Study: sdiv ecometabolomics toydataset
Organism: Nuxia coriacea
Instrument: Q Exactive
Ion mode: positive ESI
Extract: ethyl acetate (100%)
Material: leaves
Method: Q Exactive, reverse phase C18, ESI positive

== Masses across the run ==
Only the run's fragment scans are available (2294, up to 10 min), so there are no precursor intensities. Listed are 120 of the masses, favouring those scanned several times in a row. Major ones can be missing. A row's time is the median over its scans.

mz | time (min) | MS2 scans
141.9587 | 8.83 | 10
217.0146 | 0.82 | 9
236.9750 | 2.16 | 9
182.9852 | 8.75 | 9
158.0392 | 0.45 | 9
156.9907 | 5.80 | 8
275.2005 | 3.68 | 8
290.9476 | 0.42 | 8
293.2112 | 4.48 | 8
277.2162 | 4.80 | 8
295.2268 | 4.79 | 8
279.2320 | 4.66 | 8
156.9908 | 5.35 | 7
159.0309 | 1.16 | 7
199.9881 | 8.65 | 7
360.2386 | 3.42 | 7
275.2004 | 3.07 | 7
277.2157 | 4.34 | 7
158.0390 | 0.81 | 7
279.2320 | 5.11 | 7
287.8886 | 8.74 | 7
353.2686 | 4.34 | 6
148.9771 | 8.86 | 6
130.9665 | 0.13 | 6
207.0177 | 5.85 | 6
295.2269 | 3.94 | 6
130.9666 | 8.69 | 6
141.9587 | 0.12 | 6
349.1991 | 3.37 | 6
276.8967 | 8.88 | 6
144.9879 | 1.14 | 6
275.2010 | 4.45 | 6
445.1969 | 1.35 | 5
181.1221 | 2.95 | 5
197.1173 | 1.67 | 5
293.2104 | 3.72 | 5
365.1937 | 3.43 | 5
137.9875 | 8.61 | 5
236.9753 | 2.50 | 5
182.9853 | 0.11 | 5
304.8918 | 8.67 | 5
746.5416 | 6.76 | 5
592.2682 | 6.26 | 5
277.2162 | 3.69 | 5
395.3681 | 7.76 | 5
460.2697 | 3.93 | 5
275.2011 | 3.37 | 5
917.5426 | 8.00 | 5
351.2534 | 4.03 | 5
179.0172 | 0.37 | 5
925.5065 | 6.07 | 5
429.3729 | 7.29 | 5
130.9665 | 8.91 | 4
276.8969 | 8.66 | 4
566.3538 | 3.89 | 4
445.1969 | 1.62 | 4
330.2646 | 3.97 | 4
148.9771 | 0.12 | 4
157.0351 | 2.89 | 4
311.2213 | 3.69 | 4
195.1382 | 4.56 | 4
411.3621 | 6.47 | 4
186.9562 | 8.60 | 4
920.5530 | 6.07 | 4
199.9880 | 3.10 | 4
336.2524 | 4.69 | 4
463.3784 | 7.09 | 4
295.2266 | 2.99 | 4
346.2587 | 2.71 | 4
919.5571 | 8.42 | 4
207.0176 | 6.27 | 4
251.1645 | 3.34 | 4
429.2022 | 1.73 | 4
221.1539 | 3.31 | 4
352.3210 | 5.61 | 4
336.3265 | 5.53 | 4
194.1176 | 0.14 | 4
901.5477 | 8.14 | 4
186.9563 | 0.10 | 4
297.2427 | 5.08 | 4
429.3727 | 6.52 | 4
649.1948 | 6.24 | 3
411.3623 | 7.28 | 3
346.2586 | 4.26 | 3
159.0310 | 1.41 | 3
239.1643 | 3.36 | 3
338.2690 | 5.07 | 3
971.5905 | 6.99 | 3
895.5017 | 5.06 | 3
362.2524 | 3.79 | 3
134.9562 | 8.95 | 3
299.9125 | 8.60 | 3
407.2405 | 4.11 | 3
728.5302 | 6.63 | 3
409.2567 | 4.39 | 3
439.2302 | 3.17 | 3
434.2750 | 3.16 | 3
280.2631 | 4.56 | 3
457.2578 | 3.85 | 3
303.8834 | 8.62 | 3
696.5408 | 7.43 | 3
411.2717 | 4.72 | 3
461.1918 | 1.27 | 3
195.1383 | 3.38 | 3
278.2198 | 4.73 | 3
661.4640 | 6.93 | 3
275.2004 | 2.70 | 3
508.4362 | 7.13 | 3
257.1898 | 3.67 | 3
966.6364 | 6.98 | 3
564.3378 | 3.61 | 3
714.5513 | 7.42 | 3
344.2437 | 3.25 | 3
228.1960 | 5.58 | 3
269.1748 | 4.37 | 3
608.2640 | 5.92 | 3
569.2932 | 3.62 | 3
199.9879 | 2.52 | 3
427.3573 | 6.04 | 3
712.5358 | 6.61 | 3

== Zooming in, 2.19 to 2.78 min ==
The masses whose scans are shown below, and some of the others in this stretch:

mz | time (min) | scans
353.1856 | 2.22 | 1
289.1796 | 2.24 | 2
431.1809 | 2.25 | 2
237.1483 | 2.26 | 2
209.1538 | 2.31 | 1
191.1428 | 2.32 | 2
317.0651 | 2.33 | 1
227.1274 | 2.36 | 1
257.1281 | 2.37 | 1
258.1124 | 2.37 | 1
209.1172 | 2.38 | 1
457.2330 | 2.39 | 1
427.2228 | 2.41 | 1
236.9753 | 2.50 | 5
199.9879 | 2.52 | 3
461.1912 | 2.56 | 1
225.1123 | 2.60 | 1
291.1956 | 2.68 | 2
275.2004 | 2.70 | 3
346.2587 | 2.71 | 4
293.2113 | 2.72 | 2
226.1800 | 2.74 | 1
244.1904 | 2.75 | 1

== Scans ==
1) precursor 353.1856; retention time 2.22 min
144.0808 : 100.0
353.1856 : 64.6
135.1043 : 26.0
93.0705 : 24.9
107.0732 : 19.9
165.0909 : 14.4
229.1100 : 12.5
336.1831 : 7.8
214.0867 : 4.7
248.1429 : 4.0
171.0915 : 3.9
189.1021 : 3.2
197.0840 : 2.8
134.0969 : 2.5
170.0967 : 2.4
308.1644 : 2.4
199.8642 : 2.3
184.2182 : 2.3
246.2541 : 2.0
C21H25N2O3+; most likely C21H24N2O3 as [M+H]+. No structure assigned. Estimated probability 0.97.
Peaks: 353.1856 = precursor; 229.1100 = C14H15NO2+•; 214.0867 = C13H12NO2+ (loss of C8H13NO); 165.0909 = C10H13O2+ (loss of C11H12N2O); 144.0808 = C10H10N+; 135.1043 = C9H13N+•; 107.0732 = C7H9N+•; 93.0705 = C7H9+

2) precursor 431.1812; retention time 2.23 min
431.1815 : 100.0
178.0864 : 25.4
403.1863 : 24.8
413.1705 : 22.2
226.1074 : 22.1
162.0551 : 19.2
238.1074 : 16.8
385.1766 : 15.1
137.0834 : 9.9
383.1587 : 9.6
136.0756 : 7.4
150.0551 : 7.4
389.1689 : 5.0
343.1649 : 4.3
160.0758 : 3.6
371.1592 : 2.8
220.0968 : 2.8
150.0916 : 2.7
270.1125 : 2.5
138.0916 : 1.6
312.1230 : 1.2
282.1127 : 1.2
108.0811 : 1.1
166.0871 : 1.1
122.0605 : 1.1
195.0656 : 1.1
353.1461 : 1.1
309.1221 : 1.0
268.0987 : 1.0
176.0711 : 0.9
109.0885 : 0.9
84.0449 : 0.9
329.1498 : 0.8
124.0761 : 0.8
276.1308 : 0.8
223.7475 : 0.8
C22H27N2O7+; most likely C22H26N2O7 as [M+H]+. No structure assigned. Estimated probability 0.94.
Peaks: 431.1815 = precursor; 413.1705 = C22H25N2O6+ (loss of H2O); 403.1863 = C21H27N2O6+ (loss of CO); 385.1766 = C21H25N2O5+ (loss of CH2O2); 343.1649 = C19H23N2O4+ (loss of C3H4O3); 312.1230 = C18H18NO4+ (loss of C4H9NO3); 282.1127 = C17H16NO3+ (loss of C5H11NO4); 270.1125 = C16H16NO3+ (loss of C6H11NO4); 238.1074 = C12H16NO4+ (loss of C10H11NO3); 226.1074 = C11H16NO4+; 220.0968 = C12H14NO3+; 195.0656 = C10H11O4+; 178.0864 = C10H12NO2+; 166.0871 = C9H12NO2+; 162.0551 = C9H8NO2+; 160.0758 = C10H10NO+; 150.0916 = C9H12NO+; 150.0551 = C8H8NO2+; 138.0916 = C8H12NO+; 137.0834 = C8H11NO+•; 136.0756 = C8H10NO+; 122.0605 = C7H8NO+; 108.0811 = C7H10N+

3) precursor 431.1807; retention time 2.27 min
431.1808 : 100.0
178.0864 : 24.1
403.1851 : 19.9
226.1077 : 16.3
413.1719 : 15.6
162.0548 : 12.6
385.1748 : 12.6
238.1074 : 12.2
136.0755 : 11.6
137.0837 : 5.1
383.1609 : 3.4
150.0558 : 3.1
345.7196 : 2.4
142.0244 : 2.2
C22H27N2O7+; most likely C22H26N2O7 as [M+H]+. No structure assigned. Estimated probability 0.94.
Peaks: 431.1808 = precursor; 413.1719 = C22H25N2O6+ (loss of H2O); 383.1609 = C21H23N2O5+ (loss of CH4O2); 238.1074 = C12H16NO4+ (loss of C10H11NO3); 226.1077 = C11H16NO4+; 178.0864 = C10H12NO2+; 162.0548 = C9H8NO2+; 150.0558 = C8H8NO2+; 137.0837 = C8H11NO+•; 136.0755 = C8H10NO+

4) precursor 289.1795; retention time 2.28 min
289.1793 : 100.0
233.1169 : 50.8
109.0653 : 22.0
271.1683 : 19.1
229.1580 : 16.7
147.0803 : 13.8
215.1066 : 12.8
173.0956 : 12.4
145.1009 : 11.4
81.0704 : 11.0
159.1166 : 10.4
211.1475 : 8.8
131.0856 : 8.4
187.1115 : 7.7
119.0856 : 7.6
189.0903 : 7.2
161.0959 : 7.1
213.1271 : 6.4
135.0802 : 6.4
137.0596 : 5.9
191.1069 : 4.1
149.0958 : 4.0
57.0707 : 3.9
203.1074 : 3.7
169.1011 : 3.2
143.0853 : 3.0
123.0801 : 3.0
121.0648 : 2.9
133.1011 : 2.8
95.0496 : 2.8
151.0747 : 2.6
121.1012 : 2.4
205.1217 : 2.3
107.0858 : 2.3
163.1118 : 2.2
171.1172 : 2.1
The ion is C18H25O3+. Estimated probability 0.99.
Peaks: 289.1793 = precursor; 233.1169 = C14H17O3+ (loss of C4H8); 215.1066 = C14H15O2+ (loss of C4H10O); 213.1271 = C15H17O+ (loss of C3H8O2); 203.1074 = C13H15O2+ (loss of C5H10O); 191.1069 = C12H15O2+ (loss of C6H10O); 187.1115 = C13H15O+ (loss of C5H10O2); 171.1172 = C13H15+ (loss of C5H10O3); 169.1011 = C13H13+ (loss of C5H12O3); 163.1118 = C11H15O+ (loss of C7H10O2); 161.0959 = C11H13O+ (loss of C7H12O2); 159.1166 = C12H15+ (loss of C6H10O3); 149.0958 = C10H13O+ (loss of C8H12O2); 147.0803 = C10H11O+ (loss of C8H14O2); 145.1009 = C11H13+ (loss of C7H12O3); 143.0853 = C11H11+ (loss of C7H14O3); 137.0596 = C8H9O2+ (loss of C10H16O); 135.0802 = C9H11O+ (loss of C9H14O2); 133.1011 = C10H13+ (loss of C8H12O3); 131.0856 = C10H11+ (loss of C8H14O3); 123.0801 = C8H11O+ (loss of C10H14O2); 121.1012 = C9H13+ (loss of C9H12O3); 121.0648 = C8H9O+ (loss of C10H16O2); 119.0856 = C9H11+ (loss of C9H14O3); 109.0653 = C7H9O+ (loss of C11H16O2); 107.0858 = C8H11+ (loss of C10H14O3); 95.0496 = C6H7O+ (loss of C12H18O2); 81.0704 = C6H9+; 57.0707 = C4H9+

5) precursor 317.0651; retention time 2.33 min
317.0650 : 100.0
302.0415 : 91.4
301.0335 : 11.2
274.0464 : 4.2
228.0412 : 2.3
Tentative composition C16H13O7+. This scan alone may not settle the call.

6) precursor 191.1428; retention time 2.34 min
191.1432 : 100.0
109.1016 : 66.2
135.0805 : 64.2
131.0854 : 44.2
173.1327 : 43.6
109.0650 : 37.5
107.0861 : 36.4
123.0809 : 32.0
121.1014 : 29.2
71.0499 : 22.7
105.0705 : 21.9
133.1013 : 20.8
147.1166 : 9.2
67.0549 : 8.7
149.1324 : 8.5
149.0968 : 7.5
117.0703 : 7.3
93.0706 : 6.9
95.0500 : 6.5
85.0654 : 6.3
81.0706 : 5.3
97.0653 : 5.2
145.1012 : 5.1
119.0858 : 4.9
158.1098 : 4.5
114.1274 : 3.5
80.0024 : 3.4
The ion is C13H19O+. Estimated probability 1.00.
Peaks: 191.1432 = precursor; 173.1327 = C13H17+ (loss of H2O); 149.1324 = C11H17+ (loss of C2H2O); 149.0968 = C10H13O+ (loss of C3H6); 147.1166 = C11H15+ (loss of C2H4O); 145.1012 = C11H13+ (loss of C2H6O); 135.0805 = C9H11O+ (loss of C4H8); 133.1013 = C10H13+ (loss of C3H6O); 131.0854 = C10H11+ (loss of C3H8O); 123.0809 = C8H11O+ (loss of C5H8); 121.1014 = C9H13+ (loss of C4H6O); 119.0858 = C9H11+ (loss of C4H8O); 117.0703 = C9H9+ (loss of C4H10O); 109.1016 = C8H13+ (loss of C5H6O); 109.0650 = C7H9O+ (loss of C6H10); 107.0861 = C8H11+ (loss of C5H8O); 105.0705 = C8H9+ (loss of C5H10O); 97.0653 = C6H9O+ (loss of C7H10); 95.0500 = C6H7O+ (loss of C7H12); 93.0706 = C7H9+ (loss of C6H10O); 85.0654 = C5H9O+ (loss of C8H10); 81.0706 = C6H9+ (loss of C7H10O); 71.0499 = C4H7O+ (loss of C9H12); 67.0549 = C5H7+ (loss of C8H12O)

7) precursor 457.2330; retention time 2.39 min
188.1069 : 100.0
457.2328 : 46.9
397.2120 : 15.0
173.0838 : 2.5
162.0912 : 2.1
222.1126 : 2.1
[M+H]+ of Vindoline (C25H32N2O6); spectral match. CCC12C=CCN3CCC4(c5ccc(OC)cc5N(C)C4C(O)(C(=O)OC)C1OC(C)=O)C32. (Alkaloids and derivatives / Plumeran-type alkaloids).
Peaks: 457.2328 = precursor; 397.2120 = C23H29N2O4+ (loss of C2H4O2); 222.1126 = C12H16NO3+; 188.1069 = C12H14NO+; 162.0912 = C10H12NO+

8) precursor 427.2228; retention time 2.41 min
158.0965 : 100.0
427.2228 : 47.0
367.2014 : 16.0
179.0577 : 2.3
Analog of Vindoline (CCC12C=CCN3CCC4(c5ccc(OC)cc5N(C)C4C(O)(C(=O)OC)C1OC(C)=O)C32); mass difference -30.0106, -CH2O. Likely C24H30N2O5, observed as [M+H]+. The scaffold is a hypothesis.
Peaks: 427.2228 = precursor; 367.2014 = C22H27N2O3+ (loss of C2H4O2); 158.0965 = C11H12N+

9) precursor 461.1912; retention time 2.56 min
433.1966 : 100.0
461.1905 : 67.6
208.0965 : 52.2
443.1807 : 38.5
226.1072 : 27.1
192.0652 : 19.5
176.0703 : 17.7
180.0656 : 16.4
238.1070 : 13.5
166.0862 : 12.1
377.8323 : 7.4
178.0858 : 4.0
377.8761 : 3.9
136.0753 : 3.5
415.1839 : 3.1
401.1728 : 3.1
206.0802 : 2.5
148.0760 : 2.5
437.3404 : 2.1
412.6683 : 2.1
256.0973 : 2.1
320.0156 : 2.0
Mass differences fit H2O to 443.1807, CO to 433.1966. No confident formula. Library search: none.

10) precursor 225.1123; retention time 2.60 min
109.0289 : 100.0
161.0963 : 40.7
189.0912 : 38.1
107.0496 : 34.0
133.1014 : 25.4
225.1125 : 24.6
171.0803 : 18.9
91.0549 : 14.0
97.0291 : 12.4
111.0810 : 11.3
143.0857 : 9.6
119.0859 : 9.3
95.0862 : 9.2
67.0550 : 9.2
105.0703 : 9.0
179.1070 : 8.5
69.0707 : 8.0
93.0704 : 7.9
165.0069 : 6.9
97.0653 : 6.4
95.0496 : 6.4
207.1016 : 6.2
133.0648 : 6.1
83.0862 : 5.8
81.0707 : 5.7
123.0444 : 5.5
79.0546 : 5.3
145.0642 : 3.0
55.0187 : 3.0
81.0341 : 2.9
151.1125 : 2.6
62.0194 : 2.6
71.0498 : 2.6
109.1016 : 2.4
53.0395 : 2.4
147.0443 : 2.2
C12H17O4+; most likely C12H16O4 as [M+H]+. No structure assigned. Estimated probability 0.88.
Peaks: 225.1125 = precursor; 207.1016 = C12H15O3+ (loss of H2O); 189.0912 = C12H13O2+ (loss of 2 H2O); 179.1070 = C11H15O2+ (loss of CH2O2); 171.0803 = C12H11O+ (loss of 3 H2O); 161.0963 = C11H13O+ (loss of CH2O2 + H2O); 143.0857 = C11H11+; 133.1014 = C10H13+ (loss of C2H4O4); 133.0648 = C9H9O+ (loss of C3H8O3); 123.0444 = C7H7O2+ (loss of C5H10O2); 119.0859 = C9H11+ (loss of C3H6O4); 111.0810 = C7H11O+ (loss of C5H6O3); 109.0289 = C6H5O2+ (loss of C6H12O2); 107.0496 = C7H7O+ (loss of C5H10O3); 105.0703 = C8H9+ (loss of C4H8O4); 97.0653 = C6H9O+ (loss of C6H8O3); 97.0291 = C5H5O2+ (loss of C7H12O2); 95.0862 = C7H11+ (loss of C5H6O4); 95.0496 = C6H7O+ (loss of C6H10O3); 93.0704 = C7H9+ (loss of C5H8O4); 91.0549 = C7H7+ (loss of C5H10O4); 83.0862 = C6H11+ (loss of C6H6O4); 81.0707 = C6H9+ (loss of C6H8O4); 79.0546 = C6H7+ (loss of C6H10O4); 69.0707 = C5H9+ (loss of C7H8O4); 67.0550 = C5H7+ (loss of C7H10O4)
Possible structures for C12H16O4 [M+H]+ (probability): 0.20 7-(2,5-dioxocyclopent-3-en-1-yl)heptanoic acid, O=C(O)CCCCCCC1C(=O)C=CC1=O; 0.80 none of these

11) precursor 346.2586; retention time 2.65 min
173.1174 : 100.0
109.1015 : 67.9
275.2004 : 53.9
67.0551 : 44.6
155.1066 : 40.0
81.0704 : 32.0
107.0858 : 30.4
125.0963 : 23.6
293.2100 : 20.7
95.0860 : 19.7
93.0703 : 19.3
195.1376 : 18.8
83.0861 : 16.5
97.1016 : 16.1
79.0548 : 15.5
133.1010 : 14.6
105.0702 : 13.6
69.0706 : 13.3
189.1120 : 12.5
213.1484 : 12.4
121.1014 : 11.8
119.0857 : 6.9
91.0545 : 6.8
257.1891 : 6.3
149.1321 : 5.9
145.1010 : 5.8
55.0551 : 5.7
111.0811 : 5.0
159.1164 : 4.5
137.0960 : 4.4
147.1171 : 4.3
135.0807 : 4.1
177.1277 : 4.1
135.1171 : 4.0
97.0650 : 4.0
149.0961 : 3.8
C18H36NO5+; most likely C18H32O5 as [M+NH4]+. No structure assigned. Estimated probability 0.97. Likely class: Fatty Acyls.
Peaks: 275.2004 = C18H27O2+; 213.1484 = C12H21O3+ (loss of C6H15NO2); 189.1120 = C9H17O4+ (loss of C9H19NO); 177.1277 = C12H17O+; 173.1174 = C9H17O3+ (loss of C9H19NO2); 155.1066 = C9H15O2+ (loss of C9H21NO3); 147.1171 = C11H15+; 145.1010 = C11H13+; 137.0960 = C9H13O+; 135.0807 = C9H11O+; 133.1010 = C10H13+; 125.0963 = C8H13O+; 121.1014 = C9H13+; 119.0857 = C9H11+; 111.0811 = C7H11O+; 109.1015 = C8H13+; 107.0858 = C8H11+; 105.0702 = C8H9+; 97.1016 = C7H13+; 95.0860 = C7H11+; 93.0703 = C7H9+; 91.0545 = C7H7+; 83.0861 = C6H11+; 81.0704 = C6H9+; 79.0548 = C6H7+; 69.0706 = C5H9+; 67.0551 = C5H7+; 55.0551 = C4H7+

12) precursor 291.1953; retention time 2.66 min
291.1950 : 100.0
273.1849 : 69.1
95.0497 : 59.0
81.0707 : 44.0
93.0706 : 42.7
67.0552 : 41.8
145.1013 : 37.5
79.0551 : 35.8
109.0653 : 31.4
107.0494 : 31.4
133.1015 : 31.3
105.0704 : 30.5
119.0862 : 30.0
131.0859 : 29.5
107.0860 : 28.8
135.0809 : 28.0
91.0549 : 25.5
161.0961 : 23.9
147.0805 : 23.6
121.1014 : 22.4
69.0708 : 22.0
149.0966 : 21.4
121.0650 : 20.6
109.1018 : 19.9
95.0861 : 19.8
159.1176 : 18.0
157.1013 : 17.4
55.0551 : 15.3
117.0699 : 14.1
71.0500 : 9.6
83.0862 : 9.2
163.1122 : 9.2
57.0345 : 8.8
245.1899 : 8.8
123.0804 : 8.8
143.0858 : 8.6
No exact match. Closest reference: FA 18:3;O2 ([M+H-H2O]+ 293.2111), shifted by -2.0157 (-H2). That gives C18H27O3+. Treat the relationship as a lead only.
Peaks: 291.1950 = precursor; 273.1849 = C18H25O2+ (loss of H2O); 163.1122 = C11H15O+ (loss of C7H12O2); 161.0961 = C11H13O+ (loss of C7H14O2); 159.1176 = C12H15+ (loss of C6H12O3); 157.1013 = C12H13+ (loss of C6H14O3); 149.0966 = C10H13O+ (loss of C8H14O2); 147.0805 = C10H11O+ (loss of C8H16O2); 145.1013 = C11H13+ (loss of C7H14O3); 143.0858 = C11H11+ (loss of C7H16O3); 135.0809 = C9H11O+ (loss of C9H16O2); 133.1015 = C10H13+ (loss of C8H14O3); 131.0859 = C10H11+ (loss of C8H16O3); 123.0804 = C8H11O+ (loss of C10H16O2); 121.1014 = C9H13+ (loss of C9H14O3); 121.0650 = C8H9O+ (loss of C10H18O2); 119.0862 = C9H11+ (loss of C9H16O3); 117.0699 = C9H9+ (loss of C9H18O3); 109.1018 = C8H13+ (loss of C10H14O3); 109.0653 = C7H9O+ (loss of C11H18O2); 107.0860 = C8H11+ (loss of C10H16O3); 107.0494 = C7H7O+ (loss of C11H20O2); 105.0704 = C8H9+ (loss of C10H18O3); 95.0861 = C7H11+ (loss of C11H16O3); 95.0497 = C6H7O+ (loss of C12H20O2); 93.0706 = C7H9+ (loss of C11H18O3); 91.0549 = C7H7+; 83.0862 = C6H11+; 81.0707 = C6H9+; 79.0551 = C6H7+; 71.0500 = C4H7O+; 69.0708 = C5H9+; 67.0552 = C5H7+; 57.0345 = C3H5O+; 55.0551 = C4H7+

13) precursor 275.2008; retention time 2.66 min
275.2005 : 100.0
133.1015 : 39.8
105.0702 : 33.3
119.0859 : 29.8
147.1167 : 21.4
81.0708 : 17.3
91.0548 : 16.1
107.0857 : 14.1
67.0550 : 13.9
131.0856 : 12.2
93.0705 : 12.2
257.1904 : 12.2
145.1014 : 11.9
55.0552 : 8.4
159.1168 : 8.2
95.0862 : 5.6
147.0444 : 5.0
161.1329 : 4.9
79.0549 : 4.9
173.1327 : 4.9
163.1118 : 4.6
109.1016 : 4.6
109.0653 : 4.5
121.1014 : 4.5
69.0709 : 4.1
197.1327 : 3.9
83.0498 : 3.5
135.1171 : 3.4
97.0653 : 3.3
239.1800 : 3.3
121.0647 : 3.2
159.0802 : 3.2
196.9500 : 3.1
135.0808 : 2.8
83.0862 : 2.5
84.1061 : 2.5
The ion is C18H27O2+. Estimated probability 1.00. Likely class: Fatty Acyls.
Peaks: 275.2005 = precursor; 257.1904 = C18H25O+ (loss of H2O); 239.1800 = C18H23+ (loss of 2 H2O); 197.1327 = C15H17+; 173.1327 = C13H17+ (loss of C5H10O2); 163.1118 = C11H15O+ (loss of C7H12O); 161.1329 = C12H17+ (loss of C6H10O2); 159.1168 = C12H15+ (loss of C6H12O2); 159.0802 = C11H11O+ (loss of C7H16O); 147.1167 = C11H15+ (loss of C7H12O2); 147.0444 = C9H7O2+ (loss of C9H20); 145.1014 = C11H13+ (loss of C7H14O2); 135.1171 = C10H15+ (loss of C8H12O2); 135.0808 = C9H11O+ (loss of C9H16O); 133.1015 = C10H13+ (loss of C8H14O2); 131.0856 = C10H11+ (loss of C8H16O2); 121.1014 = C9H13+ (loss of C9H14O2); 121.0647 = C8H9O+ (loss of C10H18O); 119.0859 = C9H11+ (loss of C9H16O2); 109.1016 = C8H13+ (loss of C10H14O2); 109.0653 = C7H9O+ (loss of C11H18O); 107.0857 = C8H11+ (loss of C10H16O2); 105.0702 = C8H9+ (loss of C10H18O2); 97.0653 = C6H9O+ (loss of C12H18O); 95.0862 = C7H11+ (loss of C11H16O2); 93.0705 = C7H9+ (loss of C11H18O2); 91.0548 = C7H7+ (loss of C11H20O2); 83.0862 = C6H11+ (loss of C12H16O2); 83.0498 = C5H7O+ (loss of C13H20O); 81.0708 = C6H9+ (loss of C12H18O2); 79.0549 = C6H7+ (loss of C12H20O2); 69.0709 = C5H9+; 67.0550 = C5H7+; 55.0552 = C4H7+

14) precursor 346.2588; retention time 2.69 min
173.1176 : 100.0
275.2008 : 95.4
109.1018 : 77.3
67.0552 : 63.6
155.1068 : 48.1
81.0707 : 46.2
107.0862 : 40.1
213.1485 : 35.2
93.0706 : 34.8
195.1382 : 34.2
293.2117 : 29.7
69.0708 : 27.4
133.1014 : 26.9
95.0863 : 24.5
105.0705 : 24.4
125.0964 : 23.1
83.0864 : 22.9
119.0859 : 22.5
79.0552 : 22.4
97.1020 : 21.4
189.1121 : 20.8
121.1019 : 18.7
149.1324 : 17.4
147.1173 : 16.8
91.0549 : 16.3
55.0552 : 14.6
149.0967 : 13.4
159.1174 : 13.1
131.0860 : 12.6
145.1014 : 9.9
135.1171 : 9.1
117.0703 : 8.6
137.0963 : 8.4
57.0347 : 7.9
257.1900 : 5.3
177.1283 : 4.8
C18H36NO5+; most likely C18H32O5 as [M+NH4]+. No structure assigned. Estimated probability 0.97. Likely class: Fatty Acyls.
Peaks: 293.2117 = C18H29O3+ (loss of 2 H2O + NH3); 275.2008 = C18H27O2+; 257.1900 = C18H25O+; 213.1485 = C12H21O3+ (loss of C6H15NO2); 189.1121 = C9H17O4+ (loss of C9H19NO); 177.1283 = C12H17O+; 173.1176 = C9H17O3+ (loss of C9H19NO2); 159.1174 = C12H15+; 155.1068 = C9H15O2+ (loss of C9H21NO3); 149.1324 = C11H17+; 149.0967 = C10H13O+; 147.1173 = C11H15+; 145.1014 = C11H13+; 137.0963 = C9H13O+; 135.1171 = C10H15+; 133.1014 = C10H13+; 131.0860 = C10H11+; 125.0964 = C8H13O+; 121.1019 = C9H13+; 119.0859 = C9H11+; 117.0703 = C9H9+; 109.1018 = C8H13+; 107.0862 = C8H11+; 105.0705 = C8H9+; 97.1020 = C7H13+; 95.0863 = C7H11+; 93.0706 = C7H9+; 91.0549 = C7H7+; 83.0864 = C6H11+; 81.0707 = C6H9+; 79.0552 = C6H7+; 69.0708 = C5H9+; 67.0552 = C5H7+; 57.0347 = C3H5O+; 55.0552 = C4H7+

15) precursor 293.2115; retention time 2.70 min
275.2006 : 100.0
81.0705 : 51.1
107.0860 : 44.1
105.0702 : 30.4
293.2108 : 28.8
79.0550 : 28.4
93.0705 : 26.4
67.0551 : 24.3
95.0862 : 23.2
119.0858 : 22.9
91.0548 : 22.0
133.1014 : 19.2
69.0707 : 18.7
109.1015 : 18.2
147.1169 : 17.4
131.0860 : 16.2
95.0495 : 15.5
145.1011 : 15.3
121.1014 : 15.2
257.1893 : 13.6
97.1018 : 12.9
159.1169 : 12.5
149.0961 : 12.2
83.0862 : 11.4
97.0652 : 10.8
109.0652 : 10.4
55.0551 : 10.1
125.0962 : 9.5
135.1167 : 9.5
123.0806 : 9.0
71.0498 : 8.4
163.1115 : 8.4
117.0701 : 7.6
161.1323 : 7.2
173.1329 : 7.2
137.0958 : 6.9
Elutes with scan 11, and together they fit one molecule, C18H32O5, as [M+NH4]+ there and [M+H-2H2O]+ here. That would make the ion C18H29O3+.
Peaks: 293.2108 = precursor; 275.2006 = C18H27O2+ (loss of H2O); 173.1329 = C13H17+ (loss of C5H12O3); 163.1115 = C11H15O+ (loss of C7H14O2); 161.1323 = C12H17+ (loss of C6H12O3); 159.1169 = C12H15+ (loss of C6H14O3); 149.0961 = C10H13O+ (loss of C8H16O2); 147.1169 = C11H15+ (loss of C7H14O3); 145.1011 = C11H13+ (loss of C7H16O3); 137.0958 = C9H13O+ (loss of C9H16O2); 135.1167 = C10H15+ (loss of C8H14O3); 133.1014 = C10H13+ (loss of C8H16O3); 131.0860 = C10H11+ (loss of C8H18O3); 125.0962 = C8H13O+ (loss of C10H16O2); 123.0806 = C8H11O+ (loss of C10H18O2); 121.1014 = C9H13+ (loss of C9H16O3); 119.0858 = C9H11+ (loss of C9H18O3); 117.0701 = C9H9+ (loss of C9H20O3); 109.1015 = C8H13+ (loss of C10H16O3); 109.0652 = C7H9O+ (loss of C11H20O2); 107.0860 = C8H11+ (loss of C10H18O3); 105.0702 = C8H9+ (loss of C10H20O3); 97.1018 = C7H13+ (loss of C11H16O3); 97.0652 = C6H9O+ (loss of C12H20O2); 95.0862 = C7H11+ (loss of C11H18O3); 95.0495 = C6H7O+ (loss of C12H22O2); 93.0705 = C7H9+; 91.0548 = C7H7+; 83.0862 = C6H11+; 81.0705 = C6H9+; 79.0550 = C6H7+; 71.0498 = C4H7O+; 69.0707 = C5H9+; 67.0551 = C5H7+; 55.0551 = C4H7+

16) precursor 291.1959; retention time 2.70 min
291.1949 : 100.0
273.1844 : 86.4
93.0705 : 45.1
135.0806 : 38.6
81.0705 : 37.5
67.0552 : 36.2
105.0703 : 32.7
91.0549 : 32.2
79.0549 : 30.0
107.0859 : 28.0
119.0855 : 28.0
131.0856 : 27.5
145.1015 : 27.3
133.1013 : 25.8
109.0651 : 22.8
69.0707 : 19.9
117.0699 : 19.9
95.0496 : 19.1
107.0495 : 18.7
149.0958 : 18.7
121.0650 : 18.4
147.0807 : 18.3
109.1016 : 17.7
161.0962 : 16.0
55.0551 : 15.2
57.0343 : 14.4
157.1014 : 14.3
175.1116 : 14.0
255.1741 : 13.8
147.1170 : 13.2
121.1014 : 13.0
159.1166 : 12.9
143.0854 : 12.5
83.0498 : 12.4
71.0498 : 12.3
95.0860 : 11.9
Level 3: related to the [M+H-H2O]+ ion of Prostaglandin A1, CCCCCC(O)C=CC1C=CC(=O)C1CCCCCCC(=O)O, with -C2H4 (-28.0313 Da). Ion formula C18H27O3+. The link is tentative.
Peaks: 291.1949 = precursor; 273.1844 = C18H25O2+ (loss of H2O); 255.1741 = C18H23O+ (loss of 2 H2O); 175.1116 = C12H15O+ (loss of C6H12O2); 161.0962 = C11H13O+ (loss of C7H14O2); 159.1166 = C12H15+ (loss of C6H12O3); 157.1014 = C12H13+ (loss of C6H14O3); 147.1170 = C11H15+ (loss of C7H12O3); 147.0807 = C10H11O+ (loss of C8H16O2); 145.1015 = C11H13+ (loss of C7H14O3); 143.0854 = C11H11+ (loss of C7H16O3); 135.0806 = C9H11O+ (loss of C9H16O2); 133.1013 = C10H13+ (loss of C8H14O3); 131.0856 = C10H11+ (loss of C8H16O3); 121.0650 = C8H9O+ (loss of C10H18O2); 119.0855 = C9H11+ (loss of C9H16O3); 117.0699 = C9H9+ (loss of C9H18O3); 109.1016 = C8H13+ (loss of C10H14O3); 109.0651 = C7H9O+ (loss of C11H18O2); 107.0859 = C8H11+ (loss of C10H16O3); 107.0495 = C7H7O+ (loss of C11H20O2); 105.0703 = C8H9+ (loss of C10H18O3); 95.0860 = C7H11+ (loss of C11H16O3); 95.0496 = C6H7O+ (loss of C12H20O2); 93.0705 = C7H9+ (loss of C11H18O3); 91.0549 = C7H7+; 81.0705 = C6H9+; 79.0549 = C6H7+; 69.0707 = C5H9+; 67.0552 = C5H7+; 55.0551 = C4H7+

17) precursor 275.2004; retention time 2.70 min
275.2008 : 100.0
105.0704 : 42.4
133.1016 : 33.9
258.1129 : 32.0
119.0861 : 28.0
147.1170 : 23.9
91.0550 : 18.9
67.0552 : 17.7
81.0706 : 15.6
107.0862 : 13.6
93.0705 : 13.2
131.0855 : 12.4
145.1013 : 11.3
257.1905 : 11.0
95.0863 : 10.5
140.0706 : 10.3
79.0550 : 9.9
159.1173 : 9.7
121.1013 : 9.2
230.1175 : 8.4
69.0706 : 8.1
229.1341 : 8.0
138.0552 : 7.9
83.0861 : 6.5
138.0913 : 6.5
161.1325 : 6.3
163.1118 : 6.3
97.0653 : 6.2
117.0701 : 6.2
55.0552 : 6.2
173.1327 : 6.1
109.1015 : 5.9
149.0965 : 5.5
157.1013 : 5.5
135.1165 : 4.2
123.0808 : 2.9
The ion is C18H27O2+. Estimated probability 1.00. Likely class: Fatty Acyls.
Peaks: 275.2008 = precursor; 257.1905 = C18H25O+ (loss of H2O); 173.1327 = C13H17+ (loss of C5H10O2); 163.1118 = C11H15O+ (loss of C7H12O); 161.1325 = C12H17+ (loss of C6H10O2); 159.1173 = C12H15+ (loss of C6H12O2); 157.1013 = C12H13+ (loss of C6H14O2); 149.0965 = C10H13O+ (loss of C8H14O); 147.1170 = C11H15+ (loss of C7H12O2); 145.1013 = C11H13+ (loss of C7H14O2); 135.1165 = C10H15+ (loss of C8H12O2); 133.1016 = C10H13+ (loss of C8H14O2); 131.0855 = C10H11+ (loss of C8H16O2); 123.0808 = C8H11O+ (loss of C10H16O); 121.1013 = C9H13+ (loss of C9H14O2); 119.0861 = C9H11+ (loss of C9H16O2); 117.0701 = C9H9+ (loss of C9H18O2); 109.1015 = C8H13+ (loss of C10H14O2); 107.0862 = C8H11+ (loss of C10H16O2); 105.0704 = C8H9+ (loss of C10H18O2); 97.0653 = C6H9O+ (loss of C12H18O); 95.0863 = C7H11+ (loss of C11H16O2); 93.0705 = C7H9+ (loss of C11H18O2); 91.0550 = C7H7+ (loss of C11H20O2); 83.0861 = C6H11+ (loss of C12H16O2); 81.0706 = C6H9+ (loss of C12H18O2); 79.0550 = C6H7+ (loss of C12H20O2); 69.0706 = C5H9+; 67.0552 = C5H7+; 55.0552 = C4H7+

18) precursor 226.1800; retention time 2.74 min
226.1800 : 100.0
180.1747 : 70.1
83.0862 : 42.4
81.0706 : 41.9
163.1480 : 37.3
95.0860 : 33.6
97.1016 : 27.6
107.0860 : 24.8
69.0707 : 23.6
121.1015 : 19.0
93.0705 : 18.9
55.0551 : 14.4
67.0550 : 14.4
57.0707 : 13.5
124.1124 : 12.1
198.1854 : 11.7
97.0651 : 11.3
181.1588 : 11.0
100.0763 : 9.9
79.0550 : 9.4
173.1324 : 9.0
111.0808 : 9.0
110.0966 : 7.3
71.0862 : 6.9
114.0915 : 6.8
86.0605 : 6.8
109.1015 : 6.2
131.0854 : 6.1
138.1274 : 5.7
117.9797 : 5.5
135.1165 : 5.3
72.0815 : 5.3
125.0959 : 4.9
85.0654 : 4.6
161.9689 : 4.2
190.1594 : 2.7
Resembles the [M+H-H2O]+ spectrum of FA 13:1;O2 (m/z 227.1642); the precursor differs by +HN -O. That gives C13H24NO2+. Suggests O replaced by NH (such as acid to amide). The link is tentative.
Peaks: 226.1800 = precursor; 181.1588 = C12H21O+ (loss of CH3NO); 180.1747 = C12H22N+ (loss of CH2O2); 163.1480 = C12H19+ (loss of CH5NO2); 138.1274 = C9H16N+ (loss of C4H8O2); 135.1165 = C10H15+ (loss of C3H9NO2); 125.0959 = C8H13O+ (loss of C5H11NO); 124.1124 = C8H14N+ (loss of C5H10O2); 121.1015 = C9H13+ (loss of C4H11NO2); 114.0915 = C6H12NO+ (loss of C7H12O); 111.0808 = C7H11O+ (loss of C6H13NO); 110.0966 = C7H12N+ (loss of C6H12O2); 109.1015 = C8H13+ (loss of C5H11NO2); 107.0860 = C8H11+ (loss of C5H13NO2); 100.0763 = C5H10NO+ (loss of C8H14O); 97.1016 = C7H13+ (loss of C6H11NO2); 97.0651 = C6H9O+ (loss of C7H15NO); 95.0860 = C7H11+ (loss of C6H13NO2); 93.0705 = C7H9+ (loss of C6H15NO2); 85.0654 = C5H9O+ (loss of C8H15NO); 83.0862 = C6H11+ (loss of C7H13NO2); 81.0706 = C6H9+ (loss of C7H15NO2); 79.0550 = C6H7+ (loss of C7H17NO2); 72.0815 = C4H10N+ (loss of C9H14O2); 71.0862 = C5H11+ (loss of C8H13NO2); 69.0707 = C5H9+ (loss of C8H15NO2); 67.0550 = C5H7+ (loss of C8H17NO2); 57.0707 = C4H9+ (loss of C9H15NO2); 55.0551 = C4H7+ (loss of C9H17NO2)

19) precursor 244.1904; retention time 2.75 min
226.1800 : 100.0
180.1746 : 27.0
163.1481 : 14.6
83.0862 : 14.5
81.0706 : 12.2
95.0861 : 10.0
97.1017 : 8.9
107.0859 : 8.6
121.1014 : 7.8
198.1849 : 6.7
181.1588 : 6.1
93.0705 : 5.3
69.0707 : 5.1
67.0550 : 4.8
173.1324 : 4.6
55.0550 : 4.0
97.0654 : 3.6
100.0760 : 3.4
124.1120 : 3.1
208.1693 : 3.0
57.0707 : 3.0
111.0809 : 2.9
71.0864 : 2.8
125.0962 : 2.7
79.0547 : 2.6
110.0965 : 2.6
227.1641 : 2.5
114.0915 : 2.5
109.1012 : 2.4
C13H26NO3+; most likely C13H25NO3 as [M+H]+. No structure assigned. Estimated probability 0.99. Likely class: Fatty Acyls.
Peaks: 226.1800 = C13H24NO2+ (loss of H2O); 198.1849 = C12H24NO+ (loss of CH2O2); 181.1588 = C12H21O+ (loss of CH5NO2); 180.1746 = C12H22N+ (loss of CH2O2 + H2O); 173.1324 = C13H17+; 163.1481 = C12H19+; 121.1014 = C9H13+; 107.0859 = C8H11+; 97.1017 = C7H13+ (loss of C6H13NO3); 95.0861 = C7H11+ (loss of C6H15NO3); 93.0705 = C7H9+; 83.0862 = C6H11+ (loss of C7H15NO3); 81.0706 = C6H9+ (loss of C7H17NO3); 69.0707 = C5H9+ (loss of C8H17NO3); 67.0550 = C5H7+ (loss of C8H19NO3)
Possible structures for C13H25NO3 [M+H]+ (probability): 0.21 13-amino-13-oxotridecanoic acid, NC(=O)CCCCCCCCCCCC(=O)O (in silico); 0.79 none of these

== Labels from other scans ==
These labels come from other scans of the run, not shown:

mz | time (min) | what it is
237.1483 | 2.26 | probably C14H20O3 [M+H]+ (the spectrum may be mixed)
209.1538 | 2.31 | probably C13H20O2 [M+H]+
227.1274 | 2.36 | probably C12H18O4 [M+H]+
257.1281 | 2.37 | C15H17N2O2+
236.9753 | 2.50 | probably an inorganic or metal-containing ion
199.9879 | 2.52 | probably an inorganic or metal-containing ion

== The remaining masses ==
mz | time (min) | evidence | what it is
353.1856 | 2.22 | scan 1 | probably C21H24N2O3 [M+H]+
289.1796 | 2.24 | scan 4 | C18H25O3+
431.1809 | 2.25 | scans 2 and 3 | probably C22H26N2O7 [M+H]+
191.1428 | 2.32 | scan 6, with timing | probably [M+H-H2O]+ of the molecule that gives 209.1538 (C13H20O2)
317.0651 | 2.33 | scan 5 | tentatively C16H13O7+
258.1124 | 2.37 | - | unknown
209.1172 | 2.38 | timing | probably [M+H-H2O]+ of the molecule that gives 227.1274 (C12H18O4)
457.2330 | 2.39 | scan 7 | putatively Vindoline, C25H32N2O6 [M+H]+
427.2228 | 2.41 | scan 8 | probably C24H30N2O5 [M+H]+
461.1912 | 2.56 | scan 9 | unknown
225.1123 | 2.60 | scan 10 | probably C12H16O4 [M+H]+
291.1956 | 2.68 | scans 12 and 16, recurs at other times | C18H27O3+ (perhaps background, or a peak's tail)
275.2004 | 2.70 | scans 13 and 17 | C18H27O2+
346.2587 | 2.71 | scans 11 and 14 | probably C18H32O5 [M+NH4]+
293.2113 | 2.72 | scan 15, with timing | probably [M+H-2H2O]+ of the molecule that gives 346.2587 (C18H32O5)
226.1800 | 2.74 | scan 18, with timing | probably [M+H-H2O]+ of the molecule that gives 244.1904 (C13H25NO3)
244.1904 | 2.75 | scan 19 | probably C13H25NO3 [M+H]+

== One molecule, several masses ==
- At 2.31 min, 2 masses probably come from one molecule, C13H20O2: 209.1538 [M+H]+ and 191.1428 [M+H-H2O]+.
- At 2.36 min, 2 masses probably come from one molecule, C12H18O4: 227.1274 [M+H]+ and 209.1172 [M+H-H2O]+.
- At 2.71 min, 2 masses probably come from one molecule, C18H32O5: 346.2587 [M+NH4]+ and 293.2113 [M+H-2H2O]+.
- At 2.75 min, 2 masses probably come from one molecule, C13H25NO3: 244.1904 [M+H]+ and 226.1800 [M+H-H2O]+.